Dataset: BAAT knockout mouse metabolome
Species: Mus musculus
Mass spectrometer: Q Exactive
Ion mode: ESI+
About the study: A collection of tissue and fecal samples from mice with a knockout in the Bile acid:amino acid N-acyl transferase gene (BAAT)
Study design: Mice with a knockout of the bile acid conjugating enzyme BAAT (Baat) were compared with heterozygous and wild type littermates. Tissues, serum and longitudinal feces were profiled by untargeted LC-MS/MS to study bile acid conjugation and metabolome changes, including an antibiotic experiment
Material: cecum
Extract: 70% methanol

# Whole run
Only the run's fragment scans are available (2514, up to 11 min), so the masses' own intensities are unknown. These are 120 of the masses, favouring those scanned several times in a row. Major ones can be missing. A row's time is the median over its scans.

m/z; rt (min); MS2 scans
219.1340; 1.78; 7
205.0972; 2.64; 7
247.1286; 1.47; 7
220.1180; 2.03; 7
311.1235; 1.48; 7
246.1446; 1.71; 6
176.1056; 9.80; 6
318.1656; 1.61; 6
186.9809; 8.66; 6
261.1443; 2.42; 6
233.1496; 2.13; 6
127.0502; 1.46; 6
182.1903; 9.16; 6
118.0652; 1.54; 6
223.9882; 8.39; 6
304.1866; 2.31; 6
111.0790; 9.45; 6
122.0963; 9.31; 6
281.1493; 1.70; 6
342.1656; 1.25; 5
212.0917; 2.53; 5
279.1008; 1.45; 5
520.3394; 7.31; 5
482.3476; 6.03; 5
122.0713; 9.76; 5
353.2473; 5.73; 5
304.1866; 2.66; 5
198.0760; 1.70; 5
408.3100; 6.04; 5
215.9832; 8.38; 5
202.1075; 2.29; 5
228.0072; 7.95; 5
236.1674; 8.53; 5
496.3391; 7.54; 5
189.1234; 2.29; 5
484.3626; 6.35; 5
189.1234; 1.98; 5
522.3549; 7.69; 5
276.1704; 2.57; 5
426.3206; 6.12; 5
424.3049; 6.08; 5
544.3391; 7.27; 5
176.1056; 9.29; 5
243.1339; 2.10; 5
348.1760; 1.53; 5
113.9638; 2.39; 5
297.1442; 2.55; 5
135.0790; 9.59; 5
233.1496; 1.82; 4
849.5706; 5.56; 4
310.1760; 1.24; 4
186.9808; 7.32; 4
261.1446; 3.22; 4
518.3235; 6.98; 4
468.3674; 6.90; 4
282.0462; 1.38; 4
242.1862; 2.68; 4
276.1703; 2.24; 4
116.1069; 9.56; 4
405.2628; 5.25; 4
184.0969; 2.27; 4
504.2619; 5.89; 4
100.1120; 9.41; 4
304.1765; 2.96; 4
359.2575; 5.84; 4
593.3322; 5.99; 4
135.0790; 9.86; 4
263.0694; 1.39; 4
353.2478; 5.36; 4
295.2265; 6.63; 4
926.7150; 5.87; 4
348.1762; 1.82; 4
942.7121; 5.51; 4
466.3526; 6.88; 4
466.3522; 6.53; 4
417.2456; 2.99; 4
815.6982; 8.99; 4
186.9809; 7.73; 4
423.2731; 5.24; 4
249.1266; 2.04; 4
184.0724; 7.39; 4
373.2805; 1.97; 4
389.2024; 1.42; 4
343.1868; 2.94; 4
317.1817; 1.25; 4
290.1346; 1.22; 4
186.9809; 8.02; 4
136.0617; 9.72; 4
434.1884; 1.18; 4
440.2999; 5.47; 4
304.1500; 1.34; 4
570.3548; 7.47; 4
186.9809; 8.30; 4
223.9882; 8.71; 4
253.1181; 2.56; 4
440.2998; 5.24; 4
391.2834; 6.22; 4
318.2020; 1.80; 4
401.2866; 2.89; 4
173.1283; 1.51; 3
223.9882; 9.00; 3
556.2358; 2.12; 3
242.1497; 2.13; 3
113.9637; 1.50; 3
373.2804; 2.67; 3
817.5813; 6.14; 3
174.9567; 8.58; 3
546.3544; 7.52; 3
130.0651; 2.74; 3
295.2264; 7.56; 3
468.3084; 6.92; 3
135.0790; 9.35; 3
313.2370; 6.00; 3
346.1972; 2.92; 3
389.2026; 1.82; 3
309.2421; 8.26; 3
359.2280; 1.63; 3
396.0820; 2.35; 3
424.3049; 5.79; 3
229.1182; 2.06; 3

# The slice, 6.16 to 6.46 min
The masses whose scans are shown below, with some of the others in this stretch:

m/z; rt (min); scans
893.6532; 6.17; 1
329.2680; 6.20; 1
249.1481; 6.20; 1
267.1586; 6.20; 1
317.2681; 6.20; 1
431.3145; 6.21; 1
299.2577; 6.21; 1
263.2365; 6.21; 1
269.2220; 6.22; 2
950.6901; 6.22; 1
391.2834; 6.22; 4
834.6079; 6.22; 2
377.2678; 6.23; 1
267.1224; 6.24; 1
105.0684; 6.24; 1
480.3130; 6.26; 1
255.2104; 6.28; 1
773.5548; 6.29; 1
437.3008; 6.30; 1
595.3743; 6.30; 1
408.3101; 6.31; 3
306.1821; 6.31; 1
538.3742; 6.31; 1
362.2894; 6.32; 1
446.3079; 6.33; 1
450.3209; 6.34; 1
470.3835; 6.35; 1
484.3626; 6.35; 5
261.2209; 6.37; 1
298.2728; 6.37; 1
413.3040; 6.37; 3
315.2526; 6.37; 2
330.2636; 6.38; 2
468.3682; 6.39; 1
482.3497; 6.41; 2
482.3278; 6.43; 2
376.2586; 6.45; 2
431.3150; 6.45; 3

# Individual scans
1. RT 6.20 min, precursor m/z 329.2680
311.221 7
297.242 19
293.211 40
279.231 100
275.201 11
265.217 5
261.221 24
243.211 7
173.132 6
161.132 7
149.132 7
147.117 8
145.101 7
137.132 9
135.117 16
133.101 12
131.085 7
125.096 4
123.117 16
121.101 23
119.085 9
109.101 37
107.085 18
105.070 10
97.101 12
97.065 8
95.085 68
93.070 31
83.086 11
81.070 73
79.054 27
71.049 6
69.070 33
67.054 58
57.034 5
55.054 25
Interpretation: Level 3: related to FA 18:1;O2, with +CH2 (+14.0157 Da). Ion C19H37O4+, neutral C19H36O4. Reads as one more CH2 (methylated form or homolog). Treat the relationship as a lead only.
Peak formulas, by exact mass:
279.231 C18H31O2+
261.221 C18H29O+
173.132 C13H17+
161.132 C12H17+
149.132 C11H17+
147.117 C11H15+
145.101 C11H13+
137.132 C10H17+
135.117 C10H15+
133.101 C10H13+
131.085 C10H11+
125.096 C8H13O+
123.117 C9H15+
121.101 C9H13+
119.085 C9H11+
109.101 C8H13+
107.085 C8H11+
105.070 C8H9+
97.101 C7H13+
97.065 C6H9O+
95.085 C7H11+
93.070 C7H9+
83.086 C6H11+
81.070 C6H9+
79.054 C6H7+
71.049 C4H7O+
69.070 C5H9+
67.054 C5H7+
55.054 C4H7+

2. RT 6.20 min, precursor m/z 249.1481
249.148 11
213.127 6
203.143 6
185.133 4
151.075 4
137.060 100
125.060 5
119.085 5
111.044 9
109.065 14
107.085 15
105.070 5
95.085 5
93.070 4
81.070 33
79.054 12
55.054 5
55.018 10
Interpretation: The ion is C15H21O3+.
Peak formulas, by exact mass:
249.148 C15H21O3+ (precursor)
213.127 C15H17O+
203.143 C14H19O+
185.133 C14H17+
151.075 C9H11O2+
137.060 C8H9O2+
125.060 C7H9O2+
119.085 C9H11+
111.044 C6H7O2+
109.065 C7H9O+
107.085 C8H11+
105.070 C8H9+
95.085 C7H11+
93.070 C7H9+
81.070 C6H9+
79.054 C6H7+
55.054 C4H7+
55.018 C3H3O+

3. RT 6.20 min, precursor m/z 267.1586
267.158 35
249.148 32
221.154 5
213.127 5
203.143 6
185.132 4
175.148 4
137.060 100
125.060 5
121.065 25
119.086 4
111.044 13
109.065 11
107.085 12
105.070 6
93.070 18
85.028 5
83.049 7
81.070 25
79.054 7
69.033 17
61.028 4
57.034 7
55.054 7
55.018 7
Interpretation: The ion is C15H23O4+.
Peak formulas, by exact mass:
267.158 C15H23O4+ (precursor)
249.148 C15H21O3+
221.154 C14H21O2+
213.127 C15H17O+
203.143 C14H19O+
185.132 C14H17+
175.148 C13H19+
137.060 C8H9O2+
125.060 C7H9O2+
121.065 C8H9O+
119.086 C9H11+
111.044 C6H7O2+
109.065 C7H9O+
107.085 C8H11+
105.070 C8H9+
93.070 C7H9+
85.028 C4H5O2+
83.049 C5H7O+
81.070 C6H9+
79.054 C6H7+
69.033 C4H5O+
61.028 C2H5O2+
57.034 C3H5O+
55.054 C4H7+
55.018 C3H3O+

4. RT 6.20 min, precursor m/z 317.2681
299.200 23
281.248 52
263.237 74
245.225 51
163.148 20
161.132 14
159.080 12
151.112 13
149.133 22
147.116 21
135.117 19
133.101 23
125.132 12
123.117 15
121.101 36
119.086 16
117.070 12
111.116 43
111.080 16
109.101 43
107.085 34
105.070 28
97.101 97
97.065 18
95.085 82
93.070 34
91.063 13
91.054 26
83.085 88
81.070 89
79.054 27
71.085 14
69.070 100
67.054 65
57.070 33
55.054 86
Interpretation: C18H36O4, [M+H]+: 9,10-Dihydroxystearic acid or an isomer (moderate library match). CCCCCCCCC(O)C(O)CCCCCCCC(=O)O The spectrum does not place double bonds or branches.
Peak formulas, by exact mass:
263.237 C18H31O+
109.101 C8H13+
97.101 C7H13+
95.085 C7H11+
83.085 C6H11+
81.070 C6H9+
71.085 C5H11+
69.070 C5H9+
67.054 C5H7+
57.070 C4H9+
55.054 C4H7+

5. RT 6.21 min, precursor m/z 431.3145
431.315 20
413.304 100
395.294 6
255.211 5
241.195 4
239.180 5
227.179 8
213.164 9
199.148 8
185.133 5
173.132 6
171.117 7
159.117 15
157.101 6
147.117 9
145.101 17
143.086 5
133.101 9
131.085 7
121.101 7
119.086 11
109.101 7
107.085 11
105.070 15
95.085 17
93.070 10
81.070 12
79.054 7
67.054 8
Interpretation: The ion is C27H43O4+.
Peak formulas, by exact mass:
431.315 C27H43O4+ (precursor)
413.304 C27H41O3+
395.294 C27H39O2+
255.211 C19H27+
241.195 C18H25+
239.180 C18H23+
227.179 C17H23+
213.164 C16H21+
199.148 C15H19+
185.133 C14H17+
173.132 C13H17+
171.117 C13H15+
159.117 C12H15+
157.101 C12H13+
147.117 C11H15+
145.101 C11H13+
143.086 C11H11+
133.101 C10H13+
131.085 C10H11+
121.101 C9H13+
119.086 C9H11+
109.101 C8H13+
107.085 C8H11+
105.070 C8H9+
95.085 C7H11+
93.070 C7H9+
81.070 C6H9+
79.054 C6H7+
67.054 C5H7+

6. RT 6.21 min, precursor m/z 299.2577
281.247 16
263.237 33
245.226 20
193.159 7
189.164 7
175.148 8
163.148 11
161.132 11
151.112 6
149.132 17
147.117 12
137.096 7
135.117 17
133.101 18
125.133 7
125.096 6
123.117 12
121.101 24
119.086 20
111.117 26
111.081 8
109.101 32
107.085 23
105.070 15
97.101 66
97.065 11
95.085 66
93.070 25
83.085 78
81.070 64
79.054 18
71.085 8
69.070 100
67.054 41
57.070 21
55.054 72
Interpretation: Comes out with scan 4, and the two masses fit one molecule, C18H36O4, as [M+H]+ there and [M+H-H2O]+ here. That would make the ion C18H35O3+.
Peak formulas, by exact mass:
281.247 C18H33O2+
263.237 C18H31O+
245.226 C18H29+
163.148 C12H19+
161.132 C12H17+
151.112 C10H15O+
149.132 C11H17+
147.117 C11H15+
137.096 C9H13O+
135.117 C10H15+
133.101 C10H13+
125.133 C9H17+
125.096 C8H13O+
123.117 C9H15+
121.101 C9H13+
119.086 C9H11+
111.117 C8H15+
111.081 C7H11O+
109.101 C8H13+
107.085 C8H11+
105.070 C8H9+
97.101 C7H13+
97.065 C6H9O+
95.085 C7H11+
93.070 C7H9+
83.085 C6H11+
81.070 C6H9+
79.054 C6H7+
71.085 C5H11+
69.070 C5H9+
67.054 C5H7+
57.070 C4H9+
55.054 C4H7+

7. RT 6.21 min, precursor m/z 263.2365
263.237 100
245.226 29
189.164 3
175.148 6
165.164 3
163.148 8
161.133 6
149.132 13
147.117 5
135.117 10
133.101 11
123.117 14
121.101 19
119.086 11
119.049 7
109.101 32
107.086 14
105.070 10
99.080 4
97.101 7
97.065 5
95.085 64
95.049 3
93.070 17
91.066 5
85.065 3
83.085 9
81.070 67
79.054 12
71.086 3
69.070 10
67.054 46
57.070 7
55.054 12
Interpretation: The ion is C18H31O+.
Peak formulas, by exact mass:
263.237 C18H31O+ (precursor)
245.226 C18H29+
189.164 C14H21+
175.148 C13H19+
165.164 C12H21+
163.148 C12H19+
161.133 C12H17+
149.132 C11H17+
147.117 C11H15+
135.117 C10H15+
133.101 C10H13+
123.117 C9H15+
121.101 C9H13+
119.086 C9H11+
109.101 C8H13+
107.086 C8H11+
105.070 C8H9+
99.080 C6H11O+
97.101 C7H13+
97.065 C6H9O+
95.085 C7H11+
95.049 C6H7O+
93.070 C7H9+
85.065 C5H9O+
83.085 C6H11+
81.070 C6H9+
79.054 C6H7+
71.086 C5H11+
69.070 C5H9+
67.054 C5H7+
57.070 C4H9+
55.054 C4H7+

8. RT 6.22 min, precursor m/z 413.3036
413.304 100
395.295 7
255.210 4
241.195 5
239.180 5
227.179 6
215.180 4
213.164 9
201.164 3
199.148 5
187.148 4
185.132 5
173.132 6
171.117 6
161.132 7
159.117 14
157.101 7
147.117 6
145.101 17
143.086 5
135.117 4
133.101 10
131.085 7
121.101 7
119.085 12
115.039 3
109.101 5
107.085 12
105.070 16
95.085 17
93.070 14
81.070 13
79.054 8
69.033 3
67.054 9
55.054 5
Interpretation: Level 3: related to the [M+H]+ ion of Dehydroeburicoic acid, C=C(CCC(C(=O)O)C1CCC2(C)C3=CCC4C(C)(CCC(O)C4(C)C)C3=CCC12C)C(C)C, with -C4H8 (-56.0626 Da). Likely C27H40O3, observed as [M+H]+. The link is tentative.
Peak formulas, by exact mass:
413.304 C27H41O3+ (precursor)
239.180 C18H23+
227.179 C17H23+
215.180 C16H23+
213.164 C16H21+
201.164 C15H21+
199.148 C15H19+
187.148 C14H19+
185.132 C14H17+
173.132 C13H17+
171.117 C13H15+
161.132 C12H17+
159.117 C12H15+
157.101 C12H13+
147.117 C11H15+
145.101 C11H13+
143.086 C11H11+
135.117 C10H15+
133.101 C10H13+
131.085 C10H11+
121.101 C9H13+
119.085 C9H11+
109.101 C8H13+
107.085 C8H11+
105.070 C8H9+
95.085 C7H11+
93.070 C7H9+
81.070 C6H9+
79.054 C6H7+
67.054 C5H7+
55.054 C4H7+

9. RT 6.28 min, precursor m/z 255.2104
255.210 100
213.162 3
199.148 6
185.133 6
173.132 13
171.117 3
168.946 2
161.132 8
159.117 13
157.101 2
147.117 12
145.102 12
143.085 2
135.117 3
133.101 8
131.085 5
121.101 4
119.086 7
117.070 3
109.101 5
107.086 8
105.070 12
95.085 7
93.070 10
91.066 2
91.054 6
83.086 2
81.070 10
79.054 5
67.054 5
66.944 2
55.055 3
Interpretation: The ion is C19H27+.
Peak formulas, by exact mass:
255.210 C19H27+ (precursor)
199.148 C15H19+
185.133 C14H17+
173.132 C13H17+
171.117 C13H15+
161.132 C12H17+
159.117 C12H15+
157.101 C12H13+
147.117 C11H15+
145.102 C11H13+
143.085 C11H11+
135.117 C10H15+
133.101 C10H13+
131.085 C10H11+
121.101 C9H13+
119.086 C9H11+
117.070 C9H9+
109.101 C8H13+
107.086 C8H11+
105.070 C8H9+
95.085 C7H11+
93.070 C7H9+
91.054 C7H7+
83.086 C6H11+
81.070 C6H9+
79.054 C6H7+
67.054 C5H7+
55.055 C4H7+

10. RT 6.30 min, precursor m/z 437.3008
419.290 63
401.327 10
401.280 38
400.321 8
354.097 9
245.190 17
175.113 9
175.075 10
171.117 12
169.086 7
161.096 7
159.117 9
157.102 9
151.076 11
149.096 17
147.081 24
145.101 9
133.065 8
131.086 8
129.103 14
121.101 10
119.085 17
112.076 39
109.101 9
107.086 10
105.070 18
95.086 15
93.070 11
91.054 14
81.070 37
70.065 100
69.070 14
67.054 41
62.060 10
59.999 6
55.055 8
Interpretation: Best ion formula, uncertain: C24H41N2O5+.
Peak formulas, by exact mass:
419.290 C24H39N2O4+
401.280 C24H37N2O3+
245.190 C17H25O+
175.075 C11H11O2+
171.117 C13H15+
169.086 C9H13O3+
161.096 C11H13O+
159.117 C12H15+
157.102 C12H13+
151.076 C9H11O2+
149.096 C10H13O+
147.081 C10H11O+
145.101 C11H13+
133.065 C9H9O+
131.086 C10H11+
129.103 C6H13N2O+
121.101 C9H13+
119.085 C9H11+
112.076 C6H10NO+
109.101 C8H13+
107.086 C8H11+
105.070 C8H9+
95.086 C7H11+
93.070 C7H9+
91.054 C7H7+
81.070 C6H9+
70.065 C4H8N+
69.070 C5H9+
67.054 C5H7+
62.060 C2H8NO+
55.055 C4H7+

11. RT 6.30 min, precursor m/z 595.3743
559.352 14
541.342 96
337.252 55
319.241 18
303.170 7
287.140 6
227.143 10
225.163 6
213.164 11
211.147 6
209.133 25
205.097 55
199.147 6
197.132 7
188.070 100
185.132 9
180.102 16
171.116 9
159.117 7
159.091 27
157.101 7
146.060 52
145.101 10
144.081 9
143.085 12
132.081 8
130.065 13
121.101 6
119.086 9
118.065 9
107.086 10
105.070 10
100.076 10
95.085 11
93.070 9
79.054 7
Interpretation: Level 2: Trp-CA | C35H50N2O6 | [M+H]+ | CC(CCC(=O)NC(Cc1c[nH]c2ccccc12)C(=O)O)C1CCC2C3C(O)CC4CC(O)CCC4(C)C3CC(O)C12C.
Peak formulas, by exact mass:
541.342 C35H45N2O3+
337.252 C24H33O+
319.241 C24H31+
227.143 C16H19O+
213.164 C16H21+
209.133 C16H17+
205.097 C11H13N2O2+
199.147 C15H19+
197.132 C15H17+
188.070 C11H10NO2+
185.132 C14H17+
171.116 C13H15+
159.117 C12H15+
159.091 C10H11N2+ tryptophan immonium
157.101 C12H13+
146.060 C9H8NO+
145.101 C11H13+
144.081 C10H10N+
143.085 C11H11+
132.081 C9H10N+
130.065 C9H8N+ indolylmethyl (quinolinium)
119.086 C9H11+
118.065 C8H8N+
107.086 C8H11+
105.070 C8H9+
100.076 C5H10NO+
95.085 C7H11+
93.070 C7H9+

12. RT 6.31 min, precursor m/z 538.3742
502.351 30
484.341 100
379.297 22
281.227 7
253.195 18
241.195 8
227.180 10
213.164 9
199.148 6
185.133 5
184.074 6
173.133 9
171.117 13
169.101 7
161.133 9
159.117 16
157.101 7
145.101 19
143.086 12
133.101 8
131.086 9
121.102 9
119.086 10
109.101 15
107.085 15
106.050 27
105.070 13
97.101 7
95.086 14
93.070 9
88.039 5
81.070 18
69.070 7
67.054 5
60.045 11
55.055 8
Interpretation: Ion C30H52NO7+, likely [M+H]+ of C30H51NO7; structure open. Class: Steroids and steroid derivatives.
Possible structures for C30H51NO7 [M+H]+ (probability):
CC(CCCC(C)C1CCC2C3C(O)CC4CC(O)CCC4(C)C3CC(O)C12C)C(=O)NC(CO)C(=O)O (in silico) 0.15
other 0.85
Peak formulas, by exact mass:
502.351 C30H48NO5+
484.341 C30H46NO4+
281.227 C21H29+
253.195 C19H25+
241.195 C18H25+
227.180 C17H23+
213.164 C16H21+
199.148 C15H19+
185.133 C14H17+
171.117 C13H15+
169.101 C13H13+
161.133 C12H17+
159.117 C12H15+
157.101 C12H13+
145.101 C11H13+
143.086 C11H11+
133.101 C10H13+
131.086 C10H11+
121.102 C9H13+
119.086 C9H11+
109.101 C8H13+
107.085 C8H11+
106.050 C3H8NO3+
105.070 C8H9+
97.101 C7H13+
95.086 C7H11+
93.070 C7H9+
88.039 C3H6NO2+
81.070 C6H9+
69.070 C5H9+
67.054 C5H7+
60.045 C2H6NO+
55.055 C4H7+

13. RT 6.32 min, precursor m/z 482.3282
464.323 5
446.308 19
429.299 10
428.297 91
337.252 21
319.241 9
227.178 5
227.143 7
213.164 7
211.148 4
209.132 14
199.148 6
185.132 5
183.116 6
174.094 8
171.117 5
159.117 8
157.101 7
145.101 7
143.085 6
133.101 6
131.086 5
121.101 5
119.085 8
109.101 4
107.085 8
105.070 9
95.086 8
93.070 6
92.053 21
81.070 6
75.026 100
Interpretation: Ion C27H48NO4S+, likely [M+H]+ of C27H47NO4S; structure open.
Possible structures for C27H47NO4S [M+H]+ (probability):
CSCCNC(=O)CCC(C)C1CCC2C3C(O)CC4CC(O)CCC4(C)C3CC(O)C12C 0.45
CSCCNC(=O)CCC(C)C1CCC2C3C(O)C(O)C4CC(O)CCC4(C)C3CCC12C 0.14
CSCCNC(=O)CCC(C)C1C(O)CC2C3C(O)CC4CC(O)CCC4(C)C3CCC21C (in silico) 0.03
other 0.38
Peak formulas, by exact mass:
446.308 C27H44NO2S+
428.297 C27H42NOS+
337.252 C24H33O+
319.241 C24H31+
227.143 C16H19O+
213.164 C16H21+
211.148 C16H19+
209.132 C16H17+
199.148 C15H19+
185.132 C14H17+
183.116 C14H15+
174.094 C8H16NOS+
171.117 C13H15+
159.117 C12H15+
157.101 C12H13+
145.101 C11H13+
143.085 C11H11+
133.101 C10H13+
131.086 C10H11+
121.101 C9H13+
119.085 C9H11+
109.101 C8H13+
107.085 C8H11+
105.070 C8H9+
95.086 C7H11+
93.070 C7H9+
92.053 C3H10NS+
81.070 C6H9+
75.026 C3H7S+

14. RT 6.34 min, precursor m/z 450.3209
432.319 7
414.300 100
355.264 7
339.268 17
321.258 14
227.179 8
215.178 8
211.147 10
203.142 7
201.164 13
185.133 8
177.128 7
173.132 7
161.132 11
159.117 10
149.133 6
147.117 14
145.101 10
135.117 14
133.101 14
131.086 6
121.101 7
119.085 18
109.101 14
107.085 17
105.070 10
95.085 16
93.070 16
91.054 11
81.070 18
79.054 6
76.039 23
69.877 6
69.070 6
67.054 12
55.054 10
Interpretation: [M+H]+, C26H43NO5, CC(CCC(=O)NCC(=O)O)C1CCC2C3C(O)CC4CC(O)CCC4(C)C3CCC12C, Glycoursodeoxycholic acid [level 2] Could also be glycodeoxycholic acid (CC(CCC(=O)NCC(=O)O)C1CCC2C3CCC4CC(O)CCC4(C)C3CC(O)C12C).
Peak formulas, by exact mass:
414.300 C26H40NO3+
339.268 C24H35O+
321.258 C24H33+
201.164 C15H21+
185.133 C14H17+
177.128 C12H17O+
173.132 C13H17+
161.132 C12H17+
159.117 C12H15+
149.133 C11H17+
147.117 C11H15+
145.101 C11H13+
135.117 C10H15+
133.101 C10H13+
131.086 C10H11+
121.101 C9H13+
119.085 C9H11+
109.101 C8H13+
107.085 C8H11+
105.070 C8H9+
95.085 C7H11+
93.070 C7H9+
91.054 C7H7+
81.070 C6H9+
79.054 C6H7+
76.039 C2H6NO2+
69.070 C5H9+
67.054 C5H7+
55.054 C4H7+

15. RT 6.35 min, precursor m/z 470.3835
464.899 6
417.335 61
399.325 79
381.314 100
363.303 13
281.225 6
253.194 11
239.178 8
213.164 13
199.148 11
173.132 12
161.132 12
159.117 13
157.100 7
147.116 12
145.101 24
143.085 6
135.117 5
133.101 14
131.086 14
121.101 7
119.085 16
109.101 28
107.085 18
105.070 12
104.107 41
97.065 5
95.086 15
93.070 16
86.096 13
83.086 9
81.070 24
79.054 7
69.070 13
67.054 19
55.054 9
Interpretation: The ion is C27H52NO5+.
Peak formulas, by exact mass:
417.335 C27H45O3+
399.325 C27H43O2+
381.314 C27H41O+
253.194 C19H25+
239.178 C18H23+
213.164 C16H21+
199.148 C15H19+
173.132 C13H17+
161.132 C12H17+
159.117 C12H15+
157.100 C12H13+
147.116 C11H15+
145.101 C11H13+
143.085 C11H11+
135.117 C10H15+
133.101 C10H13+
131.086 C10H11+
121.101 C9H13+
119.085 C9H11+
109.101 C8H13+
107.085 C8H11+
105.070 C8H9+
97.065 C6H9O+
95.086 C7H11+
93.070 C7H9+
83.086 C6H11+
81.070 C6H9+
79.054 C6H7+
69.070 C5H9+
67.054 C5H7+
55.054 C4H7+

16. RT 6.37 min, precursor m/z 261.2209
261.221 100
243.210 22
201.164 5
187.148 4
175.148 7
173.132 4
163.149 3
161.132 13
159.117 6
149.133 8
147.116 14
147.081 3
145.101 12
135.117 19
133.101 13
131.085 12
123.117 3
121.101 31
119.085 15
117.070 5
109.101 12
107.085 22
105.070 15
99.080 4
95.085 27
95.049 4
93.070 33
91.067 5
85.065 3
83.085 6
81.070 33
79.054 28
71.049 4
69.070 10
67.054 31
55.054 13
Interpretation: The ion is C18H29O+.
Peak formulas, by exact mass:
261.221 C18H29O+ (precursor)
243.210 C18H27+
201.164 C15H21+
187.148 C14H19+
175.148 C13H19+
173.132 C13H17+
163.149 C12H19+
161.132 C12H17+
159.117 C12H15+
149.133 C11H17+
147.116 C11H15+
147.081 C10H11O+
145.101 C11H13+
135.117 C10H15+
133.101 C10H13+
131.085 C10H11+
123.117 C9H15+
121.101 C9H13+
119.085 C9H11+
117.070 C9H9+
109.101 C8H13+
107.085 C8H11+
105.070 C8H9+
99.080 C6H11O+
95.085 C7H11+
95.049 C6H7O+
93.070 C7H9+
85.065 C5H9O+
83.085 C6H11+
81.070 C6H9+
79.054 C6H7+
71.049 C4H7O+
69.070 C5H9+
67.054 C5H7+
55.054 C4H7+

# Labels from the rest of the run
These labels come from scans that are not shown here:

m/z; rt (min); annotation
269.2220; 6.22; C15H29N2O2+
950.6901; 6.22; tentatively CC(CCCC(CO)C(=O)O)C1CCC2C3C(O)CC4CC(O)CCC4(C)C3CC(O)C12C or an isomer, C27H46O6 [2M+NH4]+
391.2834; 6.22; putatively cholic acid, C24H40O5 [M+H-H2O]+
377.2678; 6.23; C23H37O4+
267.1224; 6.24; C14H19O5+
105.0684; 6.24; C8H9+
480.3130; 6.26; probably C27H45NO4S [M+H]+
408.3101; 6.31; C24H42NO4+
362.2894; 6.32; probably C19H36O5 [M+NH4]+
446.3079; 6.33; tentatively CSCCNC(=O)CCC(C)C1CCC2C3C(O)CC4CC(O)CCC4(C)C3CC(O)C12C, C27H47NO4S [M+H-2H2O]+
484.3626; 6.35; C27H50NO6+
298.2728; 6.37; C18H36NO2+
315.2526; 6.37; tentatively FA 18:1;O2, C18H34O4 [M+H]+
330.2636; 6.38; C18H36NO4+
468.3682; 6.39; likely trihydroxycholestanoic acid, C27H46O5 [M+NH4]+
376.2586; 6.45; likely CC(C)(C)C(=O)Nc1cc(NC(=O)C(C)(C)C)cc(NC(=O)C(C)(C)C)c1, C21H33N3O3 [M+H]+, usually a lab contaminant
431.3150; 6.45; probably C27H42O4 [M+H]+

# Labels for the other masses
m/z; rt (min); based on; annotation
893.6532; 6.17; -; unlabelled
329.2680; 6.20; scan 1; C19H37O4+
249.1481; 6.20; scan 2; C15H21O3+
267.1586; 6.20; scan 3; C15H23O4+
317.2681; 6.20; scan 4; tentatively 9,10-Dihydroxystearic acid or an isomer, C18H36O4 [M+H]+
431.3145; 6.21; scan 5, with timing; probably [M+H-2H2O]+ of the molecule that gives 950.6901 (C27H46O6)
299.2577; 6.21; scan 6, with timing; probably [M+H-H2O]+ of the molecule that gives 317.2681 (tentatively 9,10-Dihydroxystearic acid or an isomer)
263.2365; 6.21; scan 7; C18H31O+
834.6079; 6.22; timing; probably [2M+NH4]+ of the molecule that gives 391.2834 (putatively cholic acid)
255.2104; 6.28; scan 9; C19H27+
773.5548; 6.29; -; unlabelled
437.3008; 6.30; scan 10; tentatively C24H41N2O5+
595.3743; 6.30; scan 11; putatively Trp-CA, C35H50N2O6 [M+H]+
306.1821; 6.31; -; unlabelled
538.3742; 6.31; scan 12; probably C30H51NO7 [M+H]+
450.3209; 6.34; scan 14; putatively Glycoursodeoxycholic acid or an isomer, C26H43NO5 [M+H]+
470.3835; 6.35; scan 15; C27H52NO5+
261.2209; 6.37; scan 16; C18H29O+
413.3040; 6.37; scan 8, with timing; probably [M+H-H2O]+ of the molecule that gives 431.3150 (C27H42O4)
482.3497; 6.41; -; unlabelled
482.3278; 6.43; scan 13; probably C27H47NO4S [M+H]+

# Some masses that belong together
- At 6.20 min, 2 masses probably come from one molecule, tentatively 9,10-Dihydroxystearic acid or an isomer (C18H36O4): 317.2681 [M+H]+ and 299.2577 [M+H-H2O]+.
- At 6.22 min, 2 masses probably come from one molecule, tentatively CC(CCCC(CO)C(=O)O)C1CCC2C3C(O)CC4CC(O)CCC4(C)C3CC(O)C12C or an isomer (C27H46O6): 950.6901 [2M+NH4]+ and 431.3145 [M+H-2H2O]+.
- At 6.22 min, 2 masses probably come from one molecule, putatively cholic acid (C24H40O5): 391.2834 [M+H-H2O]+ and 834.6079 [2M+NH4]+.
- At 6.45 min, 2 masses probably come from one molecule, C27H42O4: 431.3150 [M+H]+ and 413.3040 [M+H-H2O]+.